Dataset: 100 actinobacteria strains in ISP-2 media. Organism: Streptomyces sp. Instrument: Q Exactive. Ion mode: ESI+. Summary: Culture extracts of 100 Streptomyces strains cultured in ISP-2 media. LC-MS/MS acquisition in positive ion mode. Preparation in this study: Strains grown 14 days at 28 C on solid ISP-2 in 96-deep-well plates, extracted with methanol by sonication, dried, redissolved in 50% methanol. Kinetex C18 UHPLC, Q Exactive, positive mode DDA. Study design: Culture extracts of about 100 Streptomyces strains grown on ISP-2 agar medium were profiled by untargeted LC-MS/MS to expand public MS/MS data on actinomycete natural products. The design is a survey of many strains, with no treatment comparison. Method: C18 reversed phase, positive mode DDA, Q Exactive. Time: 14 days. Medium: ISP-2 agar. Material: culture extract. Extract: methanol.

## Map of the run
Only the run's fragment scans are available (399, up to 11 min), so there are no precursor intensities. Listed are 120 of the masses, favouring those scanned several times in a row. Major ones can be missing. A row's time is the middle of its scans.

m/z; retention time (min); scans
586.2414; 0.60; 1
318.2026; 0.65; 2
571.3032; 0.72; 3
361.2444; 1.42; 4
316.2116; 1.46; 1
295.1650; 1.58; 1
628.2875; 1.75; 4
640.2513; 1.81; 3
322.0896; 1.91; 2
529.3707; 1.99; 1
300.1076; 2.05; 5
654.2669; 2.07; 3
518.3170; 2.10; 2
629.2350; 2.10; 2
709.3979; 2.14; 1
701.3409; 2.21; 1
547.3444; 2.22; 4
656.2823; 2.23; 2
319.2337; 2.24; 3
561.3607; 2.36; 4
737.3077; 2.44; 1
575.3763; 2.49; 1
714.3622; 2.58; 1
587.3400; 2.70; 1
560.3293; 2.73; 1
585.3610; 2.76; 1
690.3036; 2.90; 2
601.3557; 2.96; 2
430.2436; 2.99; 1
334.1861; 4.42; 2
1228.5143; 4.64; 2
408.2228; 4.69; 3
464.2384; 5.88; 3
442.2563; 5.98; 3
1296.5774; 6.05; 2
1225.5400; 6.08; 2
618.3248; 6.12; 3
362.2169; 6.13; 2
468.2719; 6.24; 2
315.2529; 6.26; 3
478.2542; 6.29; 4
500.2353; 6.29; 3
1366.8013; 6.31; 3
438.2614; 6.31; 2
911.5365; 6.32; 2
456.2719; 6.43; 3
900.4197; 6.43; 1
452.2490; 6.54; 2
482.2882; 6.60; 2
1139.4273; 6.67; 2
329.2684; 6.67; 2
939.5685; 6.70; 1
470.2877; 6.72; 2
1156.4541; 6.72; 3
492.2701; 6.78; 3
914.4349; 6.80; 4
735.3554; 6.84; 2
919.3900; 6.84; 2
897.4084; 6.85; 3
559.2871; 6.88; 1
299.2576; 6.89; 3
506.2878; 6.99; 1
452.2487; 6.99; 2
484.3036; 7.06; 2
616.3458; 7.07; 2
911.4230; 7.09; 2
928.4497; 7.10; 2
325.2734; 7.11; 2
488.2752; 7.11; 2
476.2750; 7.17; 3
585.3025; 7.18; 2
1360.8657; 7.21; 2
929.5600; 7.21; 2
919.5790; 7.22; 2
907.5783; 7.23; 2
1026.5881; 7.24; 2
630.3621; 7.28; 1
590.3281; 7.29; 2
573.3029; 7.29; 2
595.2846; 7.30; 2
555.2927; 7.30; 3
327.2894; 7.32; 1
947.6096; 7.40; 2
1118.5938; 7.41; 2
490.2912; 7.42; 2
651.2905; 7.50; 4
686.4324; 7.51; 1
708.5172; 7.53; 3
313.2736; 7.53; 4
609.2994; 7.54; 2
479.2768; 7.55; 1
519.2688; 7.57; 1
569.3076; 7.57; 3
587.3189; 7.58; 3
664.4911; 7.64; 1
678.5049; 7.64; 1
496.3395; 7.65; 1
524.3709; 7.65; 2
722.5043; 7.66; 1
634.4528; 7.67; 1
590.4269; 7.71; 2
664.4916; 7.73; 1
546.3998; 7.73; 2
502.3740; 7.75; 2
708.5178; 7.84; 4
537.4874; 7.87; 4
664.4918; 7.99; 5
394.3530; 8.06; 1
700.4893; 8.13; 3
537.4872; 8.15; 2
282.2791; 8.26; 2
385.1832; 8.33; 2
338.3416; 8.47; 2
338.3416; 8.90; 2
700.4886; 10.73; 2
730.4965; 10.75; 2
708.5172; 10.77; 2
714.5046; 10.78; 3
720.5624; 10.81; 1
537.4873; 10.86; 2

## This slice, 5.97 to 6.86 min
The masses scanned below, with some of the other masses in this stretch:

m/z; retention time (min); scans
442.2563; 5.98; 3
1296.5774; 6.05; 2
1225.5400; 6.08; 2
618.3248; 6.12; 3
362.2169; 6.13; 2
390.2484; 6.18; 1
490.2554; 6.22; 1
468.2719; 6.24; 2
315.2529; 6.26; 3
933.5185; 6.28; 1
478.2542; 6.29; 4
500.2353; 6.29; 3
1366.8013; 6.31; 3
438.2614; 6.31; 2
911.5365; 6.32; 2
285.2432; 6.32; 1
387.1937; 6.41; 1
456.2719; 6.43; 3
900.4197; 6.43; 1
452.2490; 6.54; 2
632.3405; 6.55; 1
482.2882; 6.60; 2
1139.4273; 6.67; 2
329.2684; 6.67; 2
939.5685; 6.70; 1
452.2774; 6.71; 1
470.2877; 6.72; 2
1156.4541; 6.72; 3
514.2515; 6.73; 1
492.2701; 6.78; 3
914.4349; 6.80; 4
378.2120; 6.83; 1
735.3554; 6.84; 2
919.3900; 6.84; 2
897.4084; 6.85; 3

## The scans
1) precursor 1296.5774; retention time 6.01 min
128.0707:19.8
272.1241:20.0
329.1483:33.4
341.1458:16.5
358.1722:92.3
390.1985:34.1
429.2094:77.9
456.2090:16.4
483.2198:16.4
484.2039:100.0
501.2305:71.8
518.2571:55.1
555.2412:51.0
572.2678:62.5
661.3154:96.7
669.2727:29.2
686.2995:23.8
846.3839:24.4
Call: Low-mass fragments fit 128.0707 C6H10NO2+.

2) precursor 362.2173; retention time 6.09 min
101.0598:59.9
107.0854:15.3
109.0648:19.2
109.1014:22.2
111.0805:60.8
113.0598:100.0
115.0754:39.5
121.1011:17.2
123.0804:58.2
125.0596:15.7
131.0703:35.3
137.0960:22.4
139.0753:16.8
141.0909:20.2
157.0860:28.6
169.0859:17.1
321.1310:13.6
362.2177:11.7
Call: C17H32NO7+; most likely C17H28O7 as [M+NH4]+. No structure assigned. Estimated probability 0.76.
Assigned peaks: 101.0598 C5H9O2+; 107.0854 C8H11+; 109.0648 C7H9O+; 109.1014 C8H13+; 111.0805 C7H11O+; 113.0598 C6H9O2+; 115.0754 C6H11O2+; 121.1011 C9H13+; 123.0804 C8H11O+; 125.0596 C7H9O2+; 131.0703 C6H11O3+; 137.0960 C9H13O+; 139.0753 C8H11O2+; 141.0909 C8H13O2+; 157.0860 C8H13O3+; 169.0859 C9H13O3+; 362.2177 C17H32NO7+ precursor

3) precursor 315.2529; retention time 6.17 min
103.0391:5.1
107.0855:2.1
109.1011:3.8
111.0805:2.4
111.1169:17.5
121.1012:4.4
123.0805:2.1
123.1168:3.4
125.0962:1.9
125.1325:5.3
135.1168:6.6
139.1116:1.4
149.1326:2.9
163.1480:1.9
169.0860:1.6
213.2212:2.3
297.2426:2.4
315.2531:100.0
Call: Ion formula C18H35O4+; adduct and structure open. Estimated probability 0.97.
Assigned peaks: 103.0391 C4H7O3+; 107.0855 C8H11+; 109.1011 C8H13+; 111.0805 C7H11O+; 111.1169 C8H15+; 121.1012 C9H13+; 123.0805 C8H11O+; 123.1168 C9H15+; 125.0962 C8H13O+; 125.1325 C9H17+; 135.1168 C10H15+; 139.1116 C9H15O+; 149.1326 C11H17+; 163.1480 C12H19+; 169.0860 C9H13O3+; 213.2212 C14H29O+; 297.2426 C18H33O3+ loss of H2O; 315.2531 C18H35O4+ precursor

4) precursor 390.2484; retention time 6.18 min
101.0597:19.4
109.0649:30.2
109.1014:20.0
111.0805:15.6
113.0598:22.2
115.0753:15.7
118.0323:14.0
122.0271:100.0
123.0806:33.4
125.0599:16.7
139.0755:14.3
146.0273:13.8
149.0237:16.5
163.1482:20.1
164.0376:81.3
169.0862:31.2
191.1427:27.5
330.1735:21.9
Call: Low-mass fragments fit 169.0862 C9H13O3+, 163.1482 C12H19+, 139.0755 C8H11O2+, 125.0599 C7H9O2+, 123.0806 C8H11O+, 115.0753 C6H11O2+, 113.0598 C6H9O2+, 111.0805 C7H11O+, 109.1014 C8H13+, 109.0649 C7H9O+, 101.0597 C5H9O2+.

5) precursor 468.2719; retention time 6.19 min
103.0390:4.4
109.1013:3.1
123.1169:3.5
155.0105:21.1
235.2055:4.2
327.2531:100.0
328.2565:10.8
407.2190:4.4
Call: Ion formula C21H43NO8P+; adduct and structure open. Estimated probability 0.99.
Assigned peaks: 103.0390 C4H7O3+; 155.0105 C3H8O5P+; 235.2055 C16H27O+; 327.2531 C19H35O4+; 407.2190 C19H36O7P+ loss of C2H7NO

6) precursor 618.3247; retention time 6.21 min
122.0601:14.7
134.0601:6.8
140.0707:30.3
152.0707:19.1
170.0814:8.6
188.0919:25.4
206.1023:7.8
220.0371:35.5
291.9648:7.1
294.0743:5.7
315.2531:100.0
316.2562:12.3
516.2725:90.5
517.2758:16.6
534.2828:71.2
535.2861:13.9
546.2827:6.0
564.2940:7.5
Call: Low-mass fragments fit 170.0814 C8H12NO3+, 152.0707 C8H10NO2+, 140.0707 C7H10NO2+, 122.0601 C7H8NO+. Candidate ion formulas, none certain: C26H53NO13P+ 0.29; C31H49NNaO10+ 0.20.

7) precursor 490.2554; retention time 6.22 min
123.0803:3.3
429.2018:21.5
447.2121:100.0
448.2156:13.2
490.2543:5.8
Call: Likely the lipid PE 16:0 (C21H42NO8P, [M+Na]+). Estimated probability 0.77.
Assigned peaks: 429.2018 C19H35NaO7P+ loss of C2H7NO; 447.2121 C19H37NaO8P+ loss of C2H5N; 490.2543 C21H42NNaO8P+ precursor

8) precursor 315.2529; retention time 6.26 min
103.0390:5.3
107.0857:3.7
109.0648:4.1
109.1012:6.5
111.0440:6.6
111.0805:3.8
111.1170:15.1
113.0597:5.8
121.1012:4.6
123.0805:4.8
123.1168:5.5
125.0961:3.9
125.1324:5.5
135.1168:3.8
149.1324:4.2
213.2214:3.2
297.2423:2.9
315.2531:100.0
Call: Ion formula C18H35O4+; adduct and structure open. Estimated probability 0.97.
Assigned peaks: 103.0390 C4H7O3+; 107.0857 C8H11+; 109.0648 C7H9O+; 109.1012 C8H13+; 111.0440 C6H7O2+; 111.0805 C7H11O+; 111.1170 C8H15+; 113.0597 C6H9O2+; 121.1012 C9H13+; 123.0805 C8H11O+; 123.1168 C9H15+; 125.0961 C8H13O+; 125.1324 C9H17+; 135.1168 C10H15+; 149.1324 C11H17+; 213.2214 C14H29O+; 297.2423 C18H33O3+ loss of H2O; 315.2531 C18H35O4+ precursor

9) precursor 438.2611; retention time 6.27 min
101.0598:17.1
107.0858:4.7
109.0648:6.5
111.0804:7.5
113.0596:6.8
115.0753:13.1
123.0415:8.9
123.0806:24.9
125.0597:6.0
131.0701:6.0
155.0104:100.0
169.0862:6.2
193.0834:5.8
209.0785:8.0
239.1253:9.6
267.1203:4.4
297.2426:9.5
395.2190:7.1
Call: Tentative composition C20H41NO7P+. Another ion of the same compound would help confirm this. Estimated probability 0.68.
Assigned peaks: 101.0598 C5H9O2+; 107.0858 C8H11+; 109.0648 C7H9O+; 111.0804 C7H11O+; 113.0596 C6H9O2+; 115.0753 C6H11O2+; 123.0806 C8H11O+; 125.0597 C7H9O2+; 131.0701 C6H11O3+; 155.0104 C3H8O5P+; 169.0862 C9H13O3+; 297.2426 C18H33O3+; 395.2190 C18H36O7P+ loss of C2H5N

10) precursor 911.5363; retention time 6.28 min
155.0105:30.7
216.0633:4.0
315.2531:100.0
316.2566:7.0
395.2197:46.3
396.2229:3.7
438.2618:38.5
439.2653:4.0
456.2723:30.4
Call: Tentative composition C40H85N2O16P2+. Estimated probability 0.84. Class: Glycerophospholipids.
Assigned peaks: 155.0105 C3H8O5P+; 315.2531 C18H35O4+; 395.2197 C18H36O7P+; 438.2618 C20H41NO7P+; 456.2723 C20H43NO8P+

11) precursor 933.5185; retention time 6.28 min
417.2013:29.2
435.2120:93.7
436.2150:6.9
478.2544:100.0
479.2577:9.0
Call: Tentative composition C40H84N2NaO16P2+. Another ion of the same compound would help confirm this. Estimated probability 0.83.

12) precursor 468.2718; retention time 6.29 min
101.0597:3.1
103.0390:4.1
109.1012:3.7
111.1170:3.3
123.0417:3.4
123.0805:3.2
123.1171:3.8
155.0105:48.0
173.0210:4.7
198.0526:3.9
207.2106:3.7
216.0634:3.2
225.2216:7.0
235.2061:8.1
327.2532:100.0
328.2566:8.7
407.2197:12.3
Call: Elutes with scan 7, and together they fit one molecule, C21H42NO8P, as [M+Na]+ there and [M+H]+ here. So this ion is probably C21H43NO8P+.
Assigned peaks: 103.0390 C4H7O3+; 155.0105 C3H8O5P+; 173.0210 C3H10O6P+; 225.2216 C15H29O+; 235.2061 C16H27O+; 327.2532 C19H35O4+; 407.2197 C19H36O7P+ loss of C2H7NO

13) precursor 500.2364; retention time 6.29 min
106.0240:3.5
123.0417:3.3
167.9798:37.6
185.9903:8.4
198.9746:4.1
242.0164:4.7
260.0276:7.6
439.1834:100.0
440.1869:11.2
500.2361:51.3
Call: Candidate ion formulas, none certain: C24H35N3NaO7+ 0.13.

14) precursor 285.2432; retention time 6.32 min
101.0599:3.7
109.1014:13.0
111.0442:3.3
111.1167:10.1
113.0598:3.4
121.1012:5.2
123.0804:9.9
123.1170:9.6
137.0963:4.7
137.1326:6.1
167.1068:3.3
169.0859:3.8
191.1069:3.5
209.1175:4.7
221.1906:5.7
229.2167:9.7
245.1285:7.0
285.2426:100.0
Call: Tentative composition C17H33O3+. Estimated probability 0.88.
Assigned peaks: 101.0599 C5H9O2+; 109.1014 C8H13+; 111.0442 C6H7O2+; 111.1167 C8H15+; 113.0598 C6H9O2+; 121.1012 C9H13+; 123.0804 C8H11O+; 123.1170 C9H15+; 137.0963 C9H13O+; 137.1326 C10H17+; 221.1906 C15H25O+; 229.2167 C14H29O2+ loss of C3H4O; 285.2426 C17H33O3+ precursor

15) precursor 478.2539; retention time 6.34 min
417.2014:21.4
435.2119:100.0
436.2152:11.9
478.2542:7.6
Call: A weak lead: LPE 15:0;O, C20H42NO8P, [M+Na]+. Estimated probability 0.85.
Assigned peaks: 417.2014 C18H35NaO7P+ loss of C2H7NO; 435.2119 C18H37NaO8P+ loss of C2H5N; 478.2542 C20H42NNaO8P+ precursor

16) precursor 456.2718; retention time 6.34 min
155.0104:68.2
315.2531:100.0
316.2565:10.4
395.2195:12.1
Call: Ion formula C20H43NO8P+; adduct and structure open. Estimated probability 1.00.
Assigned peaks: 155.0104 C3H8O5P+; 315.2531 C18H35O4+; 395.2195 C18H36O7P+ loss of C2H7NO

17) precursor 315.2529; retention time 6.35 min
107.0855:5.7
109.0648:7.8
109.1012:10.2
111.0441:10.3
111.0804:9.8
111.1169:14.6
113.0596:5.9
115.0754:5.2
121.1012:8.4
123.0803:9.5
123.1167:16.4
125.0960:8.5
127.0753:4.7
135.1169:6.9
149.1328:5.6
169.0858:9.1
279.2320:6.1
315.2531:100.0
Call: Ion formula C18H35O4+; adduct and structure open. Estimated probability 0.94.
Assigned peaks: 107.0855 C8H11+; 109.0648 C7H9O+; 109.1012 C8H13+; 111.0441 C6H7O2+; 111.0804 C7H11O+; 111.1169 C8H15+; 113.0596 C6H9O2+; 115.0754 C6H11O2+; 121.1012 C9H13+; 123.0803 C8H11O+; 123.1167 C9H15+; 125.0960 C8H13O+; 127.0753 C7H11O2+; 135.1169 C10H15+; 149.1328 C11H17+; 169.0858 C9H13O3+; 279.2320 C18H31O2+ loss of 2 H2O; 315.2531 C18H35O4+ precursor

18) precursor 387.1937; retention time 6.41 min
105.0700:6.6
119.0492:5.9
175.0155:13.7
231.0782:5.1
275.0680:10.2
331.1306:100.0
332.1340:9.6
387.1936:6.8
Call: Precursor loses C4H8 to 331.1306. Low-mass fragments fit 105.0700 C8H9+. Candidate ion formulas, none certain: C19H32O6P+ 0.13.

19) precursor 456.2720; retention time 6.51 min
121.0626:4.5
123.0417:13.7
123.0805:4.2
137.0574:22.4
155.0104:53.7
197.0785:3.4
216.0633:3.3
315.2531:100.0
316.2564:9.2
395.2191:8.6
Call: Ion formula C20H43NO8P+; adduct and structure open. Estimated probability 1.00. Class: Glycerophospholipids.
Assigned peaks: 123.0805 C8H11O+; 155.0104 C3H8O5P+; 315.2531 C18H35O4+; 395.2191 C18H36O7P+ loss of C2H7NO

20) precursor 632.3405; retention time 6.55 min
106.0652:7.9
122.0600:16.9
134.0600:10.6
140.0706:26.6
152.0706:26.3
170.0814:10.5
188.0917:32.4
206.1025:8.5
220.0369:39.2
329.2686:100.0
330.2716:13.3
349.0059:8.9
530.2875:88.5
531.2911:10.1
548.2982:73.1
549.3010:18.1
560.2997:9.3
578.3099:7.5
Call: Low-mass fragments fit 170.0814 C8H12NO3+, 152.0706 C8H10NO2+, 140.0706 C7H10NO2+, 122.0600 C7H8NO+, 106.0652 C7H8N+.

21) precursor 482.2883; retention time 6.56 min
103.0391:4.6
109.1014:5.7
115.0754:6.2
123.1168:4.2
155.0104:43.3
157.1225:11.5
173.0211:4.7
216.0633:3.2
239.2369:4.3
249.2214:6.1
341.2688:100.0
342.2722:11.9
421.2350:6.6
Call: Ion formula C22H45NO8P+; adduct and structure open. Estimated probability 0.99. Class: Glycerophospholipids.
Assigned peaks: 103.0391 C4H7O3+; 109.1014 C8H13+; 115.0754 C6H11O2+; 123.1168 C9H15+; 155.0104 C3H8O5P+; 157.1225 C9H17O2+; 173.0211 C3H10O6P+; 239.2369 C16H31O+; 249.2214 C17H29O+; 341.2688 C20H37O4+; 421.2350 C20H38O7P+ loss of C2H7NO

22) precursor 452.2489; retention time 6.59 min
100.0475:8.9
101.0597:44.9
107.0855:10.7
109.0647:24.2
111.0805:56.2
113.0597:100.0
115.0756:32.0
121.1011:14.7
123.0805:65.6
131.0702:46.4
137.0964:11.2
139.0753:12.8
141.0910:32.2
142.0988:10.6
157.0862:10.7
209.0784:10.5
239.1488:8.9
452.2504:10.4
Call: Tentative composition C20H38NO10+. Estimated probability 0.55.
Assigned peaks: 101.0597 C5H9O2+; 107.0855 C8H11+; 109.0647 C7H9O+; 111.0805 C7H11O+; 113.0597 C6H9O2+; 115.0756 C6H11O2+; 121.1011 C9H13+; 123.0805 C8H11O+; 131.0702 C6H11O3+; 137.0964 C9H13O+; 139.0753 C8H11O2+; 141.0910 C8H13O2+; 157.0862 C8H13O3+; 239.1488 C10H23O6+; 452.2504 C20H38NO10+ precursor

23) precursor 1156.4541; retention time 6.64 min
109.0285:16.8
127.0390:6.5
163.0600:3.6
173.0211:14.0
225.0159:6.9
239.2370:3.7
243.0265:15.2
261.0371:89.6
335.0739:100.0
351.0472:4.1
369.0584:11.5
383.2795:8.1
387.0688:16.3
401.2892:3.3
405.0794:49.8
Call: Low-mass fragments fit 127.0390 C6H7O3+, 109.0285 C6H5O2+.

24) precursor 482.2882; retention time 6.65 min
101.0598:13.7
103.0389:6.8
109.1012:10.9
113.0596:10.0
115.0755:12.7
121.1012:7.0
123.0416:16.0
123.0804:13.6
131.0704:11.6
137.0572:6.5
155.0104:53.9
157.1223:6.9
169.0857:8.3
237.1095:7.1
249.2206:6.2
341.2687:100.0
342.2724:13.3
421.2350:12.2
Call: Ion formula C22H45NO8P+; adduct and structure open. Estimated probability 0.99. Class: Glycerophospholipids.
Assigned peaks: 101.0598 C5H9O2+; 103.0389 C4H7O3+; 109.1012 C8H13+; 113.0596 C6H9O2+; 115.0755 C6H11O2+; 121.1012 C9H13+; 123.0804 C8H11O+; 131.0704 C6H11O3+; 155.0104 C3H8O5P+; 157.1223 C9H17O2+; 169.0857 C9H13O3+; 249.2206 C17H29O+; 341.2687 C20H37O4+; 421.2350 C20H38O7P+ loss of C2H7NO

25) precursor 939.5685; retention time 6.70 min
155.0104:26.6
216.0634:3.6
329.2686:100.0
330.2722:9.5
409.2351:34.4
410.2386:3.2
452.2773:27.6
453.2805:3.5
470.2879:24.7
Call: Ion formula C42H89N2O16P2+; adduct and structure open. Estimated probability 0.94. Class: Glycerophospholipids.
Assigned peaks: 155.0104 C3H8O5P+; 329.2686 C19H37O4+; 409.2351 C19H38O7P+; 452.2773 C21H43NO7P+; 470.2879 C21H45NO8P+

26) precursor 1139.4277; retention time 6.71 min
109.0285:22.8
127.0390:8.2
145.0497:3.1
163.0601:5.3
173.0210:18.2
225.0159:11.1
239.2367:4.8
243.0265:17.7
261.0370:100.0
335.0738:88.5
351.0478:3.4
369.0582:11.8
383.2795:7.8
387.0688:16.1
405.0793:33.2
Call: Low-mass fragments fit 163.0601 C6H11O5+, 127.0390 C6H7O3+, 109.0285 C6H5O2+.

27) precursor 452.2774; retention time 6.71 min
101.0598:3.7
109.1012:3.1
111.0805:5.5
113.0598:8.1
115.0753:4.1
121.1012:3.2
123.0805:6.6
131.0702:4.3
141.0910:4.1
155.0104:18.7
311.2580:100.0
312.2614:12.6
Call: [M+H]+ of LPE 16:1, C21H42NO7P (rule-based lipid annotation). The chain is known only by its carbons and double bonds.
Assigned peaks: 111.0805 C7H11O+; 113.0598 C6H9O2+; 115.0753 C6H11O2+; 123.0805 C8H11O+; 131.0702 C6H11O3+; 141.0910 C8H13O2+; 155.0104 C3H8O5P+; 311.2580 C19H35O3+

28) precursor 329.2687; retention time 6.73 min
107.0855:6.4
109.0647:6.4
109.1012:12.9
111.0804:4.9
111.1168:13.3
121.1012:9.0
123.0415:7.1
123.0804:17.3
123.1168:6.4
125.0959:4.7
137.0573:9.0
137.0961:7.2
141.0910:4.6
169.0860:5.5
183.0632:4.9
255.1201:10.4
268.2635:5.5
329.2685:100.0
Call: Tentative composition C19H37O4+. Estimated probability 0.63.
Assigned peaks: 107.0855 C8H11+; 109.0647 C7H9O+; 109.1012 C8H13+; 111.0804 C7H11O+; 111.1168 C8H15+; 121.1012 C9H13+; 123.0804 C8H11O+; 123.1168 C9H15+; 125.0959 C8H13O+; 137.0961 C9H13O+; 141.0910 C8H13O2+; 169.0860 C9H13O3+; 329.2685 C19H37O4+ precursor

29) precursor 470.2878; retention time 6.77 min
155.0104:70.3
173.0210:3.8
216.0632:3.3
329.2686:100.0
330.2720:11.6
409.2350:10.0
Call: Ion formula C21H45NO8P+; adduct and structure open. Estimated probability 1.00. Class: Glycerophospholipids.
Assigned peaks: 155.0104 C3H8O5P+; 329.2686 C19H37O4+; 409.2350 C19H38O7P+ loss of C2H7NO

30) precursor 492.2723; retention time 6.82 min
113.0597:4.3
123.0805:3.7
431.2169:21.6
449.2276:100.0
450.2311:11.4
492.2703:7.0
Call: A weak lead: LPE 16:0;O, C21H44NO8P, [M+Na]+. Estimated probability 0.82.
Assigned peaks: 113.0597 C6H9O2+; 431.2169 C19H37NaO7P+ loss of C2H7NO; 449.2276 C19H39NaO8P+ loss of C2H5N; 492.2703 C21H44NNaO8P+ precursor

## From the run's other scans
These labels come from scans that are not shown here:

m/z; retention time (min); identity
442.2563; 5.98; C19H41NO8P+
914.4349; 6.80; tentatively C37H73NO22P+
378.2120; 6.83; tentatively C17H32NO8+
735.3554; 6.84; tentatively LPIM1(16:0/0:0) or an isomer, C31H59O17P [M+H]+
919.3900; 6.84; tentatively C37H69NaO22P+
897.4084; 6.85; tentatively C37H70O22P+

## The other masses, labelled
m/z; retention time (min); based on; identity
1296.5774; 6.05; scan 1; not assigned
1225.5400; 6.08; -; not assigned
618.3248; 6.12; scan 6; not assigned
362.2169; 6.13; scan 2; probably C17H28O7 [M+NH4]+
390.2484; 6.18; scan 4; not assigned
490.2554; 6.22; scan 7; likely PE 16:0, C21H42NO8P [M+Na]+
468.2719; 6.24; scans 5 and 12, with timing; probably [M+H]+ of the molecule that gives 490.2554 (likely PE 16:0)
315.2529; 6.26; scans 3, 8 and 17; C18H35O4+
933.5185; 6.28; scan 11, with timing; probably [2M+Na]+ of the molecule that gives 478.2542 (tentatively LPE 15:0;O)
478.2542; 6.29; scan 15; tentatively LPE 15:0;O, C20H42NO8P [M+Na]+
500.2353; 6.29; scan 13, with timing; probably [M+2Na-H]+ of the molecule that gives 478.2542 (tentatively LPE 15:0;O)
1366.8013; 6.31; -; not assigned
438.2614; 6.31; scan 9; tentatively C20H41NO7P+
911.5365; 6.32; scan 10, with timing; probably [2M+H]+ of the molecule that gives 478.2542 (tentatively LPE 15:0;O)
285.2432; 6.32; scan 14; tentatively C17H33O3+
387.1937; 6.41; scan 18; not assigned
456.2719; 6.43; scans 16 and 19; C20H43NO8P+
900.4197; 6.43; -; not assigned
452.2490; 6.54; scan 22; tentatively C20H38NO10+
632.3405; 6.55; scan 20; not assigned
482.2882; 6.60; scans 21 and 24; C22H45NO8P+
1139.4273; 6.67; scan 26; not assigned
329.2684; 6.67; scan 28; tentatively C19H37O4+
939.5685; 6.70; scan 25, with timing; probably [2M+H]+ of the molecule that gives 492.2701 (tentatively LPE 16:0;O)
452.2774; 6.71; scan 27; LPE 16:1, C21H42NO7P [M+H]+
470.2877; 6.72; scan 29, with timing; probably [M+H]+ of the molecule that gives 492.2701 (tentatively LPE 16:0;O)
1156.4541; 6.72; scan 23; not assigned
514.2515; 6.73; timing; probably [M+2Na-H]+ of the molecule that gives 492.2701 (tentatively LPE 16:0;O)
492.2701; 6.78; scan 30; tentatively LPE 16:0;O, C21H44NO8P [M+Na]+

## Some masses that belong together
- At 6.22 min, 2 masses probably come from one molecule, likely PE 16:0 (C21H42NO8P): 490.2554 [M+Na]+ and 468.2719 [M+H]+.
- At 6.29 min, 4 masses probably come from one molecule, tentatively LPE 15:0;O (C20H42NO8P): 478.2542 [M+Na]+, 500.2353 [M+2Na-H]+, 911.5365 [2M+H]+ and 933.5185 [2M+Na]+.
- At 6.78 min, 4 masses probably come from one molecule, tentatively LPE 16:0;O (C21H44NO8P): 492.2701 [M+Na]+, 470.2877 [M+H]+, 514.2515 [M+2Na-H]+ and 939.5685 [2M+H]+.